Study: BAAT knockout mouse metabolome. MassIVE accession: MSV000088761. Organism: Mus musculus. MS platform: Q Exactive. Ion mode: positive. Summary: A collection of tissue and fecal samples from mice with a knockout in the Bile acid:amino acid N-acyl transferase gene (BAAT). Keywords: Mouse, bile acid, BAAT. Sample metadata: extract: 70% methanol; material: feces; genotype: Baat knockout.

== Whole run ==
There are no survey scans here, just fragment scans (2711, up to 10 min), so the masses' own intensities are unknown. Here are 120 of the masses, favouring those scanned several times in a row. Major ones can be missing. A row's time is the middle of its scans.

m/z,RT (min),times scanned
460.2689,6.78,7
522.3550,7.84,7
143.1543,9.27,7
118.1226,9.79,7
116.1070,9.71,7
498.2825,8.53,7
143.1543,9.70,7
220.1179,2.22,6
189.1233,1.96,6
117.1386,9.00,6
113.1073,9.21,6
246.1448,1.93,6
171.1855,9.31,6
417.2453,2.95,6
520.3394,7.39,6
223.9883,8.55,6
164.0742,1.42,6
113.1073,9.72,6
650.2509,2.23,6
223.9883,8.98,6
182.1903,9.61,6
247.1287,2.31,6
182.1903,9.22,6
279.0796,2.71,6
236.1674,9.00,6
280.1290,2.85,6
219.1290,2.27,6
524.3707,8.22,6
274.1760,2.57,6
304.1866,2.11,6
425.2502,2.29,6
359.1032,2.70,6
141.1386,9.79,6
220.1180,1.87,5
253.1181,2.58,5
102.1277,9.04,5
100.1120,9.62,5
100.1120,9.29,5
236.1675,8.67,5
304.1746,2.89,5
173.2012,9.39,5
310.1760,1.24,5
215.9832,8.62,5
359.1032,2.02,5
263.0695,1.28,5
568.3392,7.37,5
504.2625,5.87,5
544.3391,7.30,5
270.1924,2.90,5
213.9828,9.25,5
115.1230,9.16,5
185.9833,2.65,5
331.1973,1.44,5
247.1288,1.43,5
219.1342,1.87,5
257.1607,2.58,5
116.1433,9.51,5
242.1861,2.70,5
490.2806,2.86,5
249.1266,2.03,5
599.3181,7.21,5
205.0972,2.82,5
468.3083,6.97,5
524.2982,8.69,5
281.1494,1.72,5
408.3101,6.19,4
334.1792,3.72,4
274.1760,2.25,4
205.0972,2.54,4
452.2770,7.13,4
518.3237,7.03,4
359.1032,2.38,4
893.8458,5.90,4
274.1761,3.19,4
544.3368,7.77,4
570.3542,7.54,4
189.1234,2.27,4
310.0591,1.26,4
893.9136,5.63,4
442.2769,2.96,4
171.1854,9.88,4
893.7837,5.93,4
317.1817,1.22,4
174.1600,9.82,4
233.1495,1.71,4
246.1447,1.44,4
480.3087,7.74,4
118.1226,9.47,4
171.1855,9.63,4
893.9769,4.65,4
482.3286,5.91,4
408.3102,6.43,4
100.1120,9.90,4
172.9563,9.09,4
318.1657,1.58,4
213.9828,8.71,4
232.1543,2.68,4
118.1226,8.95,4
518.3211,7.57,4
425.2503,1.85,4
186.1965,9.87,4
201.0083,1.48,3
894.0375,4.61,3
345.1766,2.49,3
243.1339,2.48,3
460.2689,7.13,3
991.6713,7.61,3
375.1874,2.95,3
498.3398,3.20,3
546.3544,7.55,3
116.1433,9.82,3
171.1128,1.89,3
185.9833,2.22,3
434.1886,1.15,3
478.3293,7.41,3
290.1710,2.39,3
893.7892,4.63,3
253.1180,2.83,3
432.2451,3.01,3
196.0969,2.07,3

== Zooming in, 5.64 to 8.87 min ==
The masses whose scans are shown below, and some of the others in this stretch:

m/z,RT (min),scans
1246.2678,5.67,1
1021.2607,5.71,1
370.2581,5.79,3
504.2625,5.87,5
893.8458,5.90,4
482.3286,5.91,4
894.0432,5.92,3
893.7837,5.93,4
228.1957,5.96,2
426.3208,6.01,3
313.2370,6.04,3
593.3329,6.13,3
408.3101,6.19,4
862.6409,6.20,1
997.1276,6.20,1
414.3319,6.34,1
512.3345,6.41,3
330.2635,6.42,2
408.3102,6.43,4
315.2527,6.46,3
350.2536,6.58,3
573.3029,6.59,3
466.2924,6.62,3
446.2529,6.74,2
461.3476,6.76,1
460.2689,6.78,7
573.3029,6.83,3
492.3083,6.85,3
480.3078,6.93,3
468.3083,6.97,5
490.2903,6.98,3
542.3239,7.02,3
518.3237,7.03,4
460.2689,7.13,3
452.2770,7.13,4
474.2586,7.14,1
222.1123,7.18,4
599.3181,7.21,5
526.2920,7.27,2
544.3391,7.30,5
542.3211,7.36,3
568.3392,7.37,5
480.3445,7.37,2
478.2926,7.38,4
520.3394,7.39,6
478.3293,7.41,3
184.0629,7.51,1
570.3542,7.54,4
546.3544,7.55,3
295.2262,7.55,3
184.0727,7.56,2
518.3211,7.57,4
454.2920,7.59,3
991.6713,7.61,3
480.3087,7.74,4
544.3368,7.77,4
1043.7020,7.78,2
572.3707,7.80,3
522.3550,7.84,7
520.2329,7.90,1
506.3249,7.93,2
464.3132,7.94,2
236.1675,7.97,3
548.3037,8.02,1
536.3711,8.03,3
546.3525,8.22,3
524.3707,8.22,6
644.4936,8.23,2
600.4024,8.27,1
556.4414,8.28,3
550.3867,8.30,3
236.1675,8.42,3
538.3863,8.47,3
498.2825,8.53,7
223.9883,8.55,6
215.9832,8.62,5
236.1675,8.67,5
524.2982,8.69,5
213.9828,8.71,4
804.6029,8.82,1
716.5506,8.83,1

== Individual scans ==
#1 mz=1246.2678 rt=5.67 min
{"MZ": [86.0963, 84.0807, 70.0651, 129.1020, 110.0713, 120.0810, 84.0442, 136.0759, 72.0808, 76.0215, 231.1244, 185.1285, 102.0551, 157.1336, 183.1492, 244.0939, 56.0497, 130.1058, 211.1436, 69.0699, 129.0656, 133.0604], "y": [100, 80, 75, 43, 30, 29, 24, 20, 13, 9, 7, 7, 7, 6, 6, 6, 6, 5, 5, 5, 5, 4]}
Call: Low-mass fragments fit 157.1336 C8H17N2O+, 136.0759 C8H10NO+, 129.1020 C6H13N2O+, 120.0810 C8H10N+, 110.0713 C5H8N3+, 102.0551 C4H8NO2+, 86.0963 C5H12N+, 84.0807 C5H10N+, 84.0442 C4H6NO+, 72.0808 C4H10N+, 70.0651 C4H8N+, 56.0497 C3H6N+.

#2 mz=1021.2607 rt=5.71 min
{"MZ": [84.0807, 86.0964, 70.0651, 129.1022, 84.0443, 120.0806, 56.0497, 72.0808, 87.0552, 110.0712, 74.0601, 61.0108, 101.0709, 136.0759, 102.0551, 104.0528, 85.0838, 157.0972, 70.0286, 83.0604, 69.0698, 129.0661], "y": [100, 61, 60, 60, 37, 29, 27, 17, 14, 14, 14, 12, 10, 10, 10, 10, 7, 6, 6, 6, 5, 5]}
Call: Low-mass fragments fit 157.0972 C7H13N2O2+, 136.0759 C8H10NO+, 129.1022 C6H13N2O+, 129.0661 C5H9N2O2+, 120.0806 C8H10N+, 110.0712 C5H8N3+, 102.0551 C4H8NO2+, 101.0709 C4H9N2O+, 87.0552 C3H7N2O+, 86.0964 C5H12N+, 84.0807 C5H10N+, 84.0443 C4H6NO+, 83.0604 C4H7N2+, 74.0601 C3H8NO+, 72.0808 C4H10N+, 70.0651 C4H8N+, 70.0286 C3H4NO+, 69.0698 C5H9+, 56.0497 C3H6N+.

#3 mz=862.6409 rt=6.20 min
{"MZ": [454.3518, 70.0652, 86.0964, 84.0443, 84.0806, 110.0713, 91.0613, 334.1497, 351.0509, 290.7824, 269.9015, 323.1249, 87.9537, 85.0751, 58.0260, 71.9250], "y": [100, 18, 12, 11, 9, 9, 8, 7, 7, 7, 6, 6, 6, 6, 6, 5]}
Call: Tentatively Cholic Acid, Methyl Ester, COC(=O)CCC(C)C1CCC2C3C(O)CC4CC(O)CCC4(C)C3CC(O)C12C or a related isomer (C25H42O5, [2M+NH4]+). This ion alone may not settle the call.
Fragment ions:
454.3518: C26H48NO5+
334.1497: C14H24NO8+
86.0964: C5H12N+
84.0806: C5H10N+
84.0443: C4H6NO+
70.0652: C4H8N+

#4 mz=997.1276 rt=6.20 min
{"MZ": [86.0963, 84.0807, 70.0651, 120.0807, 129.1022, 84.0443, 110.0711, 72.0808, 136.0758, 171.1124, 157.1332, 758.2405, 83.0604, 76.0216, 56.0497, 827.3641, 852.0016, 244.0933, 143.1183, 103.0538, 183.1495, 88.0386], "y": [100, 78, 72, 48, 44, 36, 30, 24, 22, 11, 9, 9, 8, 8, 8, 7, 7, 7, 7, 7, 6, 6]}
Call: Low-mass fragments fit 171.1124 C8H15N2O2+, 157.1332 C8H17N2O+, 143.1183 C7H15N2O+, 136.0758 C8H10NO+, 129.1022 C6H13N2O+, 120.0807 C8H10N+, 110.0711 C5H8N3+, 103.0538 C8H7+, 86.0963 C5H12N+, 84.0807 C5H10N+, 84.0443 C4H6NO+, 83.0604 C4H7N2+, 72.0808 C4H10N+, 70.0651 C4H8N+, 56.0497 C3H6N+.

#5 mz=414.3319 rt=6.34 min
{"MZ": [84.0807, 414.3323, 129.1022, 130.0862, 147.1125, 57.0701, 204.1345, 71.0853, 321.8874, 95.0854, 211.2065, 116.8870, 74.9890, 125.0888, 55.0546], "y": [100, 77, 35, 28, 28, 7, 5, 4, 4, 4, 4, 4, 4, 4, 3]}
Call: Likely formula C22H43N3O4 ([M+H]+, ion C22H44N3O4+). Likely class: Carboxylic acids and derivatives. A better scan would help confirm this.
Fragment ions:
414.3323: precursor
204.1345: C8H18N3O3+
147.1125: C6H15N2O2+
130.0862: C6H12NO2+
129.1022: C6H13N2O+
84.0807: C5H10N+
71.0853: C5H11+
57.0701: C4H9+
Structure candidates for C22H43N3O4 [M+H]+, most likely first:
0.19 CCCCCCCCCCCCCC(=O)NCC(=O)NC(CCCCN)C(=O)O (in silico)
0.81 not listed

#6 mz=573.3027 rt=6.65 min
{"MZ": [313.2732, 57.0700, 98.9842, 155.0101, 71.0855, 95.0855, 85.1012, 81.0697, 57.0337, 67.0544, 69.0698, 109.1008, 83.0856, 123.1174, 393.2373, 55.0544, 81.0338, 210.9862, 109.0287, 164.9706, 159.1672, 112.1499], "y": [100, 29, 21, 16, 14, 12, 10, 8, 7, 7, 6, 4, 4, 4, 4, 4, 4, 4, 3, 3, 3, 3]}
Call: Likely the lipid LPI 16:0 (C25H49O12P, [M+H]+).
Fragment ions:
313.2732: C19H37O3+
155.0101: C3H8O5P+
123.1174: C9H15+
109.1008: C8H13+
98.9842: H4O4P+
95.0855: C7H11+
85.1012: C6H13+
83.0856: C6H11+
81.0697: C6H9+
71.0855: C5H11+
69.0698: C5H9+
67.0544: C5H7+
57.0700: C4H9+
57.0337: C3H5O+

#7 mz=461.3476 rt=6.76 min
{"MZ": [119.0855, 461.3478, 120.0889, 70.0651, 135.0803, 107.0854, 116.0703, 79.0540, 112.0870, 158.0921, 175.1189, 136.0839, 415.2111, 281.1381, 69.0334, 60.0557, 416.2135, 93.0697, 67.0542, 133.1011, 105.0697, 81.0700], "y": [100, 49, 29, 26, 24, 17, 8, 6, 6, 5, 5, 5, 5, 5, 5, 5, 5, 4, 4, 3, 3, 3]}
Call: Best ion formula, uncertain: C26H45N4O3+. A better scan would help confirm this.
Fragment ions:
461.3478: precursor
175.1189: C6H15N4O2+
158.0921: C6H12N3O2+
135.0803: C9H11O+
119.0855: C9H11+
116.0703: C5H10NO2+
112.0870: C5H10N3+
107.0854: C8H11+
93.0697: C7H9+
79.0540: C6H7+
70.0651: C4H8N+
69.0334: C4H5O+
67.0542: C5H7+

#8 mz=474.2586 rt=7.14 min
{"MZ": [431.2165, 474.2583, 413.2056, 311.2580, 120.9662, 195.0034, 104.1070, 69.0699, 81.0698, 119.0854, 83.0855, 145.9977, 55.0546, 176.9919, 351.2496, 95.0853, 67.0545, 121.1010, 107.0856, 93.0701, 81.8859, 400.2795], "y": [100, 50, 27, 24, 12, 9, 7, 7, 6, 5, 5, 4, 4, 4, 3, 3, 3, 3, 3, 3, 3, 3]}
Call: Tentatively the lipid LPE 16:1 (C21H42NO7P, [M+Na]+).
Fragment ions:
474.2583: precursor
431.2165: C19H37NaO7P+ (C2H5N lost)
413.2056: C19H35NaO6P+ (C2H7NO lost)
311.2580: C19H35O3+ (C2H7NNaO4P lost)
195.0034: C3H9NaO6P+
145.9977: C2H6NNaO3P+
119.0854: C9H11+
104.1070: C5H14NO+
83.0855: C6H11+
81.0698: C6H9+
69.0699: C5H9+

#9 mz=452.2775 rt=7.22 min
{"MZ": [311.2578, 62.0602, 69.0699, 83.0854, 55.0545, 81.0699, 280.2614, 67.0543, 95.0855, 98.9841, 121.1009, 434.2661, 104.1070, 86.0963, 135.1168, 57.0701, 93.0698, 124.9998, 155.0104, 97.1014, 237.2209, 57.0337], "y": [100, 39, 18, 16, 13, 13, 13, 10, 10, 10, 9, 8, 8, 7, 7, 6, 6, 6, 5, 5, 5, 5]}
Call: Elutes with scan 8, and together they fit one molecule, C21H42NO7P, as [M+Na]+ there and [M+H]+ here. Level 3: LPE 16:1 | C21H42NO7P | [M+H]+. The chain is known only by its carbons and double bonds.
Fragment ions:
434.2661: C21H41NO6P+ (H2O lost)
311.2578: C19H35O3+ (C2H8NO4P lost)
237.2209: C16H29O+
155.0104: C3H8O5P+
135.1168: C10H15+
121.1009: C9H13+
98.9841: H4O4P+
97.1014: C7H13+
95.0855: C7H11+
93.0698: C7H9+
83.0854: C6H11+
81.0699: C6H9+
69.0699: C5H9+
67.0543: C5H7+
62.0602: C2H8NO+
57.0701: C4H9+
57.0337: C3H5O+
55.0545: C4H7+

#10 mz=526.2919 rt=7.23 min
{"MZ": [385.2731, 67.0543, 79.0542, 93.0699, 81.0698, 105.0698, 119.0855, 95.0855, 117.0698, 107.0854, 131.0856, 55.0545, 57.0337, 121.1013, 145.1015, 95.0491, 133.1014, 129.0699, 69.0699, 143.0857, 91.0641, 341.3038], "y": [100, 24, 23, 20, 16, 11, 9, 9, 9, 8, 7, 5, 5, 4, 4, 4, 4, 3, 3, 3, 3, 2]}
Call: Lipid: LPE 22:6 (C27H44NO7P, [M+H]+). Double-bond position and branching are not determined.
Fragment ions:
385.2731: C25H37O3+ (C2H8NO4P lost)
131.0856: C10H11+
121.1013: C9H13+
119.0855: C9H11+
117.0698: C9H9+
107.0854: C8H11+
105.0698: C8H9+
95.0855: C7H11+
93.0699: C7H9+
81.0698: C6H9+
79.0542: C6H7+
67.0543: C5H7+
57.0337: C3H5O+
55.0545: C4H7+

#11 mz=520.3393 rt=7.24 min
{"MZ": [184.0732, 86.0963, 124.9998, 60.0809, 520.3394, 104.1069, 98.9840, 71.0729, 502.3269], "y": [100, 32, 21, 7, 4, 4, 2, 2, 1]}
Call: lysophosphatidylcholine; LPC 18:2; C26H50NO7P; [M+H]+.
Fragment ions:
520.3394: precursor
184.0732: C5H15NO4P+
124.9998: C2H6O4P+
86.0963: C5H12N+
60.0809: C3H10N+

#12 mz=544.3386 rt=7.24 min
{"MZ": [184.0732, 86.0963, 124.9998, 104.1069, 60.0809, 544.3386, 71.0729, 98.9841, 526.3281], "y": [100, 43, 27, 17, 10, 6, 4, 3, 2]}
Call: Fragments are those of a lysophosphatidylcholine. Mass fits LPC 20:4, C28H50NO7P, as [M+H]+.
Fragment ions:
544.3386: precursor
184.0732: C5H15NO4P+
124.9998: C2H6O4P+
104.1069: C5H14NO+
86.0963: C5H12N+
60.0809: C3H10N+

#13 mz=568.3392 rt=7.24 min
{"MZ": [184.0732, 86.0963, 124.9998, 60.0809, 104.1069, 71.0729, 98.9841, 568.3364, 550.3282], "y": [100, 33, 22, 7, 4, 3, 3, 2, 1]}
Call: Lipid: LPC 22:6 (C30H50NO7P, [M+H]+). Double-bond position and branching are not determined.
Fragment ions:
568.3364: precursor
184.0732: C5H15NO4P+
124.9998: C2H6O4P+
86.0963: C5H12N+
60.0809: C3H10N+

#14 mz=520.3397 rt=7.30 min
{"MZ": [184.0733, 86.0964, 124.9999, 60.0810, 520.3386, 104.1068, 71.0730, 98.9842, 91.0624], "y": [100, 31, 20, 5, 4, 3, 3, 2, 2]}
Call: [M+H]+ of LPC 18:2, C26H50NO7P (rule-based lipid annotation). Double-bond position and branching are not determined.
Fragment ions:
520.3386: precursor
184.0733: C5H15NO4P+
124.9999: C2H6O4P+
86.0964: C5H12N+
60.0810: C3H10N+

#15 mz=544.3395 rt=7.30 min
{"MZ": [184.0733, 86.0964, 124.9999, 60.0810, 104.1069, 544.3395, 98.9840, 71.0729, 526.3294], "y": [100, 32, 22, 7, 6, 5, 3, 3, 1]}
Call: lysophosphatidylcholine; LPC 20:4; C28H50NO7P; [M+H]+. Double-bond position and branching are not determined.
Fragment ions:
544.3395: precursor
184.0733: C5H15NO4P+
124.9999: C2H6O4P+
104.1069: C5H14NO+
86.0964: C5H12N+
60.0810: C3H10N+

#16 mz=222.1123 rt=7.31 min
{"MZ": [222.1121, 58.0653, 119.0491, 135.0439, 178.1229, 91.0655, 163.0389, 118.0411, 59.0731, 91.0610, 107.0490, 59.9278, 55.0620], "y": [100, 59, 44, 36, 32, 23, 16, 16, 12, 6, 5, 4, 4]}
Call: The ion is C12H16NO3+.
Fragment ions:
222.1121: precursor
178.1229: C11H16NO+ (CO2 lost)
163.0389: C9H7O3+ (C3H9N lost)
135.0439: C8H7O2+ (C4H9NO lost)
119.0491: C8H7O+ (C4H9NO2 lost)
118.0411: C8H6O+•
107.0490: C7H7O+ (C5H9NO2 lost)
58.0653: C3H8N+ (C9H8O3 lost)

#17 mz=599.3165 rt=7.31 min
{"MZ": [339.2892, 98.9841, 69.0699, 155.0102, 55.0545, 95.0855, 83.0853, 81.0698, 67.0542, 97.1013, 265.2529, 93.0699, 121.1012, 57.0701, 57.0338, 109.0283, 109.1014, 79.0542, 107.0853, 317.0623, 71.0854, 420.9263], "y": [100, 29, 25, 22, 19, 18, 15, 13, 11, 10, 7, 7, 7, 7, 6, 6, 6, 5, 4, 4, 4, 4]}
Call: [M+H]+ of LPI 18:1, C27H51O12P.
Fragment ions:
339.2892: C21H39O3+
317.0623: C9H18O10P+
265.2529: C18H33O+
155.0102: C3H8O5P+
121.1012: C9H13+
109.1014: C8H13+
109.0283: C6H5O2+
107.0853: C8H11+
98.9841: H4O4P+
97.1013: C7H13+
95.0855: C7H11+
93.0699: C7H9+
83.0853: C6H11+
81.0698: C6H9+
79.0542: C6H7+
69.0699: C5H9+
67.0542: C5H7+
57.0701: C4H9+
57.0338: C3H5O+
55.0545: C4H7+

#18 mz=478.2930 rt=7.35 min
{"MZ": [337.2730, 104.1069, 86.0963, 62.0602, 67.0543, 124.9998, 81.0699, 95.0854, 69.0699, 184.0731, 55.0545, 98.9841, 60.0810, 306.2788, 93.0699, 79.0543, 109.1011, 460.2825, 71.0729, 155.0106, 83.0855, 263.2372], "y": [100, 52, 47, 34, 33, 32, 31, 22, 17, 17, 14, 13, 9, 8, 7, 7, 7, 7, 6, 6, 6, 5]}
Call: The ion is C23H45NO7P+. Likely class: Glycerophospholipids.
Fragment ions:
460.2825: C23H43NO6P+ (H2O lost)
337.2730: C21H37O3+ (C2H8NO4P lost)
306.2788: C20H36NO+ (C3H9O6P lost)
263.2372: C18H31O+
184.0731: C5H15NO4P+
155.0106: C3H8O5P+
124.9998: C2H6O4P+
109.1011: C8H13+
104.1069: C5H14NO+
98.9841: H4O4P+
95.0854: C7H11+
93.0699: C7H9+
86.0963: C5H12N+
83.0855: C6H11+
81.0699: C6H9+
79.0543: C6H7+
69.0699: C5H9+
67.0543: C5H7+
62.0602: C2H8NO+
60.0810: C3H10N+
55.0545: C4H7+

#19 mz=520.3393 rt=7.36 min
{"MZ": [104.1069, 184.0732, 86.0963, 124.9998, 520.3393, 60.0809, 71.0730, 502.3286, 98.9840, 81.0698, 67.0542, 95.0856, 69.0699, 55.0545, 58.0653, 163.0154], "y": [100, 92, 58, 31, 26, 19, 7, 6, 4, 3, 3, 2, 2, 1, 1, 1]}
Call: Fragments are those of a lysophosphatidylcholine. Mass fits LPC 18:2, C26H50NO7P, as [M+H]+.
Fragment ions:
520.3393: precursor
502.3286: C26H49NO6P+ (H2O lost)
184.0732: C5H15NO4P+
124.9998: C2H6O4P+
104.1069: C5H14NO+
86.0963: C5H12N+
60.0809: C3H10N+

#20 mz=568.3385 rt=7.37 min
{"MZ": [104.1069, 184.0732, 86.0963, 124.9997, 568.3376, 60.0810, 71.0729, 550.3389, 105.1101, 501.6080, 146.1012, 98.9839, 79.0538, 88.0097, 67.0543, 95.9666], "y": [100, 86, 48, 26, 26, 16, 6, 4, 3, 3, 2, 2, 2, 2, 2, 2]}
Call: LPC 22:6, C30H50NO7P, [M+H]+; lysophosphatidylcholine by its class-specific fragments. The chain is known only by its carbons and double bonds.
Fragment ions:
568.3376: precursor
184.0732: C5H15NO4P+
124.9997: C2H6O4P+
104.1069: C5H14NO+
86.0963: C5H12N+
60.0810: C3H10N+

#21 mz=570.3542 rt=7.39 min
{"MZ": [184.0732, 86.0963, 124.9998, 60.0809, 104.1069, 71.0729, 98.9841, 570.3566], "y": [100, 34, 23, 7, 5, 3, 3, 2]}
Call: LPC 22:5, C30H52NO7P, [M+H]+; lysophosphatidylcholine by its class-specific fragments.
Fragment ions:
570.3566: precursor
184.0732: C5H15NO4P+
124.9998: C2H6O4P+
104.1069: C5H14NO+
86.0963: C5H12N+
60.0809: C3H10N+

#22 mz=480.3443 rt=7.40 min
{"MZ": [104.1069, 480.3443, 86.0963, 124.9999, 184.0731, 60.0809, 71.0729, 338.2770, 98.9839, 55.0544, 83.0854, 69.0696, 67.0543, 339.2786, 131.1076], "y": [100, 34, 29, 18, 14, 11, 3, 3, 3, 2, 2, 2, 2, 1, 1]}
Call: The ion is C24H51NO6P+. Likely class: Glycerophospholipids.
Fragment ions:
480.3443: precursor
184.0731: C5H15NO4P+
124.9999: C2H6O4P+
104.1069: C5H14NO+
86.0963: C5H12N+
60.0809: C3H10N+

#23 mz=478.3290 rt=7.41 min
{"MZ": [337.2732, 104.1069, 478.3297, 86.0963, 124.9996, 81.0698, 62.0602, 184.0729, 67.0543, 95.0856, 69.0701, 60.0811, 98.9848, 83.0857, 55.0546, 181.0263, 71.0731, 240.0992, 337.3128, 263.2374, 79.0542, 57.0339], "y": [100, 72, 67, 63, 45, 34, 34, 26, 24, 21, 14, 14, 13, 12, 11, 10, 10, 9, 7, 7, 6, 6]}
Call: The ion is C24H49NO6P+. Likely class: Glycerophospholipids.
Fragment ions:
478.3297: precursor
337.2732: C21H37O3+
263.2374: C18H31O+
240.0992: C8H19NO5P+
184.0729: C5H15NO4P+
181.0263: C5H10O5P+
124.9996: C2H6O4P+
104.1069: C5H14NO+
98.9848: H4O4P+
95.0856: C7H11+
86.0963: C5H12N+
83.0857: C6H11+
81.0698: C6H9+
79.0542: C6H7+
69.0701: C5H9+
67.0543: C5H7+
62.0602: C2H8NO+
60.0811: C3H10N+
57.0339: C3H5O+
55.0546: C4H7+

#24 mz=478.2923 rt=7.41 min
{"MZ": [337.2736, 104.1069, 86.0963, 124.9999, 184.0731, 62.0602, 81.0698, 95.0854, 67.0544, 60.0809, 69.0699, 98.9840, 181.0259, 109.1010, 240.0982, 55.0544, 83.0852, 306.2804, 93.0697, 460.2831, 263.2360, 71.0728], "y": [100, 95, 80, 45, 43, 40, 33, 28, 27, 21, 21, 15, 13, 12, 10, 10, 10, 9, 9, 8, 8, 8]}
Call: The ion is C23H45NO7P+. Likely class: Glycerophospholipids.
Fragment ions:
460.2831: C23H43NO6P+ (H2O lost)
337.2736: C21H37O3+ (C2H8NO4P lost)
263.2360: C18H31O+
184.0731: C5H15NO4P+
181.0259: C5H10O5P+
124.9999: C2H6O4P+
109.1010: C8H13+
104.1069: C5H14NO+
98.9840: H4O4P+
95.0854: C7H11+
93.0697: C7H9+
86.0963: C5H12N+
83.0852: C6H11+
81.0698: C6H9+
69.0699: C5H9+
67.0544: C5H7+
62.0602: C2H8NO+
60.0809: C3H10N+
55.0544: C4H7+

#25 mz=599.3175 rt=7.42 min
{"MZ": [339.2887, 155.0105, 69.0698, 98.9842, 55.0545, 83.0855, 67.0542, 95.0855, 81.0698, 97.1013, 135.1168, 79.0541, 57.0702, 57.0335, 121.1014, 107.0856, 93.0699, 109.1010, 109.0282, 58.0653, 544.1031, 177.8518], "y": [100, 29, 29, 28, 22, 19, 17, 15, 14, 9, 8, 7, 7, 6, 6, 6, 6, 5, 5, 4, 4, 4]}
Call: [M+H]+ of LPI 18:1, C27H51O12P.
Fragment ions:
339.2887: C21H39O3+
155.0105: C3H8O5P+
135.1168: C10H15+
121.1014: C9H13+
109.1010: C8H13+
109.0282: C6H5O2+
107.0856: C8H11+
98.9842: H4O4P+
97.1013: C7H13+
95.0855: C7H11+
93.0699: C7H9+
83.0855: C6H11+
81.0698: C6H9+
79.0541: C6H7+
69.0698: C5H9+
67.0542: C5H7+
57.0702: C4H9+
57.0335: C3H5O+
55.0545: C4H7+

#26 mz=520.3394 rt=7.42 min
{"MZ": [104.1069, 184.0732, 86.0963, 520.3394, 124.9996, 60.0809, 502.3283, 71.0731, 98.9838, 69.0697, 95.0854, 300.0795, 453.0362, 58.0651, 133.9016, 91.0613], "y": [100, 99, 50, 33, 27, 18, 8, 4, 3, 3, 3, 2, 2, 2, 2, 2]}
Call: LPC 18:2, C26H50NO7P, [M+H]+; lysophosphatidylcholine by its class-specific fragments. Double-bond position and branching are not determined.
Fragment ions:
520.3394: precursor
502.3283: C26H49NO6P+ (H2O lost)
184.0732: C5H15NO4P+
124.9996: C2H6O4P+
104.1069: C5H14NO+
86.0963: C5H12N+
60.0809: C3H10N+

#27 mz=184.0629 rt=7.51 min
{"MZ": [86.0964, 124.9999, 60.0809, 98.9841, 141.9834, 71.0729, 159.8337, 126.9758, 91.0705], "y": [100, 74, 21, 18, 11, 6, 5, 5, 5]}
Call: Low-mass fragments fit 86.0964 C5H12N+, 60.0809 C3H10N+.

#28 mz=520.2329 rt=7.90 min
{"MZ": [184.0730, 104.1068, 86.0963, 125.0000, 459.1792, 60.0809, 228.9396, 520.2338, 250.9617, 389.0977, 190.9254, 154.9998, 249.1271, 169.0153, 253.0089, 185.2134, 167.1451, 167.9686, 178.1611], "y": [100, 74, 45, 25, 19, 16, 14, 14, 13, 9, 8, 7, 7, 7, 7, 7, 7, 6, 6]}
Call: Low-mass fragments fit 104.1068 C5H14NO+, 86.0963 C5H12N+, 60.0809 C3H10N+. Formula candidates: C25H39NNaO7S+ 0.10.

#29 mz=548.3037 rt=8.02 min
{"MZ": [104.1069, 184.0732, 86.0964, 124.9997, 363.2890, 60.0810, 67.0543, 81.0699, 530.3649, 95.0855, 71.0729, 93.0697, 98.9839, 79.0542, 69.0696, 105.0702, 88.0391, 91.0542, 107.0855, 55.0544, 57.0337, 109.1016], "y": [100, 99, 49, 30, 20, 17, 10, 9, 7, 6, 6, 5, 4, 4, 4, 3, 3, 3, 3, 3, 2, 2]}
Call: Low-mass fragments fit 104.1069 C5H14NO+, 95.0855 C7H11+, 86.0964 C5H12N+, 81.0699 C6H9+, 67.0543 C5H7+, 60.0810 C3H10N+.

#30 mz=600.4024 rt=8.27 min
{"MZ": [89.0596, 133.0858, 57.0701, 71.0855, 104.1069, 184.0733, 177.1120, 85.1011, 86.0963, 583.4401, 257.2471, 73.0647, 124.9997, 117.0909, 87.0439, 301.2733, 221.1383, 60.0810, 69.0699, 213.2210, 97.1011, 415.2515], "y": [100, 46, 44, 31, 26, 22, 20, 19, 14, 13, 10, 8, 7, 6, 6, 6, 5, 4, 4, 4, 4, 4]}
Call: Tentatively the lipid LPC 24:4 (C32H59NO7P, [M]+).
Fragment ions:
301.2733: C18H37O3+
257.2471: C16H33O2+
184.0733: C5H15NO4P+
124.9997: C2H6O4P+
117.0909: C6H13O2+
104.1069: C5H14NO+
87.0439: C4H7O2+
86.0963: C5H12N+
85.1011: C6H13+
73.0647: C4H9O+
71.0855: C5H11+
69.0699: C5H9+
60.0810: C3H10N+
57.0701: C4H9+

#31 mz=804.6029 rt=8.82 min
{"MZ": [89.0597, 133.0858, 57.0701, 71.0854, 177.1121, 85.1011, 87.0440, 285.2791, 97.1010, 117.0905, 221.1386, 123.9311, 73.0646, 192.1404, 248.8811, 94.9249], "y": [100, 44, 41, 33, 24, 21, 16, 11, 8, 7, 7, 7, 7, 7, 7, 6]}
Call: Tentatively CCCCCCCCCCCCCCOCCOCCOCCOCCOCCOCCOCCOCCOCCOCCOCCOCCOCCO or a related isomer (C40H82O14, [M+NH4]+). Likely class: Organooxygen compounds.
Fragment ions:
285.2791: C18H37O2+
221.1386: C10H21O5+
177.1121: C8H17O4+
133.0858: C6H13O3+
117.0905: C6H13O2+
97.1010: C7H13+
89.0597: C4H9O2+
87.0440: C4H7O2+
85.1011: C6H13+
73.0646: C4H9O+
71.0854: C5H11+
57.0701: C4H9+

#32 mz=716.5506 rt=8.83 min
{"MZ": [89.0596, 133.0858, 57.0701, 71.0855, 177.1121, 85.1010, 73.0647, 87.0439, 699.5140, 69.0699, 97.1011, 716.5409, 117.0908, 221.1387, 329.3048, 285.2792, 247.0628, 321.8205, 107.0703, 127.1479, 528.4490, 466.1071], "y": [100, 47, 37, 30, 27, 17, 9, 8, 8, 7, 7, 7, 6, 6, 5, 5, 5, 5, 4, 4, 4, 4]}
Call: Tentatively CCCCCCCCCCCCCCOCCOCCOCCOCCOCCOCCOCCOCCOCCOCCOCCO or a related isomer (C36H74O12, [M+NH4]+). Likely class: Organooxygen compounds.
Fragment ions:
329.3048: C20H41O3+
285.2792: C18H37O2+
221.1387: C10H21O5+
177.1121: C8H17O4+
133.0858: C6H13O3+
127.1479: C9H19+
117.0908: C6H13O2+
107.0703: C4H11O3+
97.1011: C7H13+
89.0596: C4H9O2+
87.0439: C4H7O2+
85.1010: C6H13+
73.0647: C4H9O+
71.0855: C5H11+
69.0699: C5H9+
57.0701: C4H9+

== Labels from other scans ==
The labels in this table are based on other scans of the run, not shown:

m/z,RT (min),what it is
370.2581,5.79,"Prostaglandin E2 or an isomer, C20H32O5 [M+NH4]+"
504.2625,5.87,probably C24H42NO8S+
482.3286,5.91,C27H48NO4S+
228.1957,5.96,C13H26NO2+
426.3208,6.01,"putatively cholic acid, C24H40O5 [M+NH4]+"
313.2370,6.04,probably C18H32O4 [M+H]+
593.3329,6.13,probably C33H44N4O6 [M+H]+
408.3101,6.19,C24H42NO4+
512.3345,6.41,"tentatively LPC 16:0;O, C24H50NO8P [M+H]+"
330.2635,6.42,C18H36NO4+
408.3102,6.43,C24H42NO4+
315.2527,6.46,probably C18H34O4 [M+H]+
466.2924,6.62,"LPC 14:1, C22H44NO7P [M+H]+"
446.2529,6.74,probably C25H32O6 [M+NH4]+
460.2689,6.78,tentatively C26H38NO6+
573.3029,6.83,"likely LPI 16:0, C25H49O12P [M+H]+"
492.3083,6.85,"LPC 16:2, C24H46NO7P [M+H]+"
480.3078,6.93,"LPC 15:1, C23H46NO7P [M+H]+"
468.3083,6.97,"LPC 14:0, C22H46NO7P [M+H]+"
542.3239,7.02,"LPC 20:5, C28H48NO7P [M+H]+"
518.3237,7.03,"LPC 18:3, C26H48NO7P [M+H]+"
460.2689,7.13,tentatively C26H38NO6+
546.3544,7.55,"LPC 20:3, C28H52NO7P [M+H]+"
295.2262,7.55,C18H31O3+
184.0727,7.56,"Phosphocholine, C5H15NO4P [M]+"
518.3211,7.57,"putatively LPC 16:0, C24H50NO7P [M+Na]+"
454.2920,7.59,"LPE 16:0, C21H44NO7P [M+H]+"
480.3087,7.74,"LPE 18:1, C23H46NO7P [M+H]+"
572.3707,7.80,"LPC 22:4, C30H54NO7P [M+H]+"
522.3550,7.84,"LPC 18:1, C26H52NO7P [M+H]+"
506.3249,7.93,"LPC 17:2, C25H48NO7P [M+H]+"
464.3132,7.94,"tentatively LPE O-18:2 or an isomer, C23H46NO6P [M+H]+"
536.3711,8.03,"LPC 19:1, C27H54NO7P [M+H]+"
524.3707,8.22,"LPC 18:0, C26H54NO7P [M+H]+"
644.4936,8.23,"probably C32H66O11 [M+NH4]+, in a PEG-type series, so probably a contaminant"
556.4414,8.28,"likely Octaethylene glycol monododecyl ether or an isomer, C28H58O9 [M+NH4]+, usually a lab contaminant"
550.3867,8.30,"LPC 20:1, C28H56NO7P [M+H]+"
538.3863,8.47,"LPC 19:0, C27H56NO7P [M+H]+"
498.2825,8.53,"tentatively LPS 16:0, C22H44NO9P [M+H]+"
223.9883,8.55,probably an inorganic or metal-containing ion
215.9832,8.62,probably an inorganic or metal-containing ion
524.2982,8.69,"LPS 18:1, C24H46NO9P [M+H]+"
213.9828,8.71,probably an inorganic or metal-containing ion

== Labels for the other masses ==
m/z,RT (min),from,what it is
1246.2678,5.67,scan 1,unknown
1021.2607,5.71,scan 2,unknown
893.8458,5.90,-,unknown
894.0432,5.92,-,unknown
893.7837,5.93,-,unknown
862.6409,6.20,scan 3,"tentatively Cholic Acid, Methyl Ester or an isomer, C25H42O5 [2M+NH4]+"
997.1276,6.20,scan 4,unknown
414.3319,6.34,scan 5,probably C22H43N3O4 [M+H]+
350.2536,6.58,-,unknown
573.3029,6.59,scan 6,"likely LPI 16:0, C25H49O12P [M+H]+"
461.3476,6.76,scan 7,tentatively C26H45N4O3+
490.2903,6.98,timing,probably [M+Na]+ of the molecule that gives 468.3083 (LPC 14:0)
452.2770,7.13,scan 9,"LPE 16:1, C21H42NO7P [M+H]+"
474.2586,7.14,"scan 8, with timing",probably [M+Na]+ of the molecule that gives 452.2770 (LPE 16:1)
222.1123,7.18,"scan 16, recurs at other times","C12H16NO3+ (perhaps background, or a peak's tail)"
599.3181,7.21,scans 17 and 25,"LPI 18:1, C27H51O12P [M+H]+"
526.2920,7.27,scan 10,"LPE 22:6, C27H44NO7P [M+H]+"
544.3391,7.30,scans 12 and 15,"LPC 20:4, C28H50NO7P [M+H]+"
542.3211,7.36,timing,probably [M+Na]+ of the molecule that gives 520.3394 (LPC 18:2)
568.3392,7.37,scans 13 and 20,"LPC 22:6, C30H50NO7P [M+H]+"
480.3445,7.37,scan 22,C24H51NO6P+
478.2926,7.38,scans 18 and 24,C23H45NO7P+
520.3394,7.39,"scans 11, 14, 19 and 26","LPC 18:2, C26H50NO7P [M+H]+"
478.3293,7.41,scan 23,C24H49NO6P+
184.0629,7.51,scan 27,unknown
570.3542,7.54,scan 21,"LPC 22:5, C30H52NO7P [M+H]+"
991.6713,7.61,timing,probably [2M+H]+ of the molecule that gives 518.3211 (putatively LPC 16:0)
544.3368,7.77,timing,probably [M+Na]+ of the molecule that gives 522.3550 (LPC 18:1)
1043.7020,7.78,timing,probably [2M+H]+ of the molecule that gives 522.3550 (LPC 18:1)
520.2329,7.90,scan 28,unknown
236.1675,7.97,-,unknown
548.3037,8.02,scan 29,unknown
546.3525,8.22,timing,probably [M+Na]+ of the molecule that gives 524.3707 (LPC 18:0)
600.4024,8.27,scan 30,"tentatively LPC 24:4, C32H59NO7P [M]+"
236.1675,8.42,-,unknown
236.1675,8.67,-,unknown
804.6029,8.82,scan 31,"tentatively CCCCCCCCCCCCCCOCCOCCOCCOCCOCCOCCOCCOCCOCCOCCOCCOCCOCCO or an isomer, C40H82O14 [M+NH4]+, usually a lab contaminant"
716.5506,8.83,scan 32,"tentatively CCCCCCCCCCCCCCOCCOCCOCCOCCOCCOCCOCCOCCOCCOCCOCCO or an isomer, C36H74O12 [M+NH4]+, usually a lab contaminant"

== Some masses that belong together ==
- At 6.97 min, 2 masses probably come from one molecule, LPC 14:0 (C22H46NO7P): 468.3083 [M+H]+ and 490.2903 [M+Na]+.
- At 7.13 min, 2 masses probably come from one molecule, LPE 16:1 (C21H42NO7P): 452.2770 [M+H]+ and 474.2586 [M+Na]+.
- At 7.39 min, 2 masses probably come from one molecule, LPC 18:2 (C26H50NO7P): 520.3394 [M+H]+ and 542.3211 [M+Na]+.
- At 7.57 min, 2 masses probably come from one molecule, putatively LPC 16:0 (C24H50NO7P): 518.3211 [M+Na]+ and 991.6713 [2M+H]+.
- At 7.84 min, 3 masses probably come from one molecule, LPC 18:1 (C26H52NO7P): 522.3550 [M+H]+, 544.3368 [M+Na]+ and 1043.7020 [2M+H]+.
- At 8.22 min, 2 masses probably come from one molecule, LPC 18:0 (C26H54NO7P): 524.3707 [M+H]+ and 546.3525 [M+Na]+.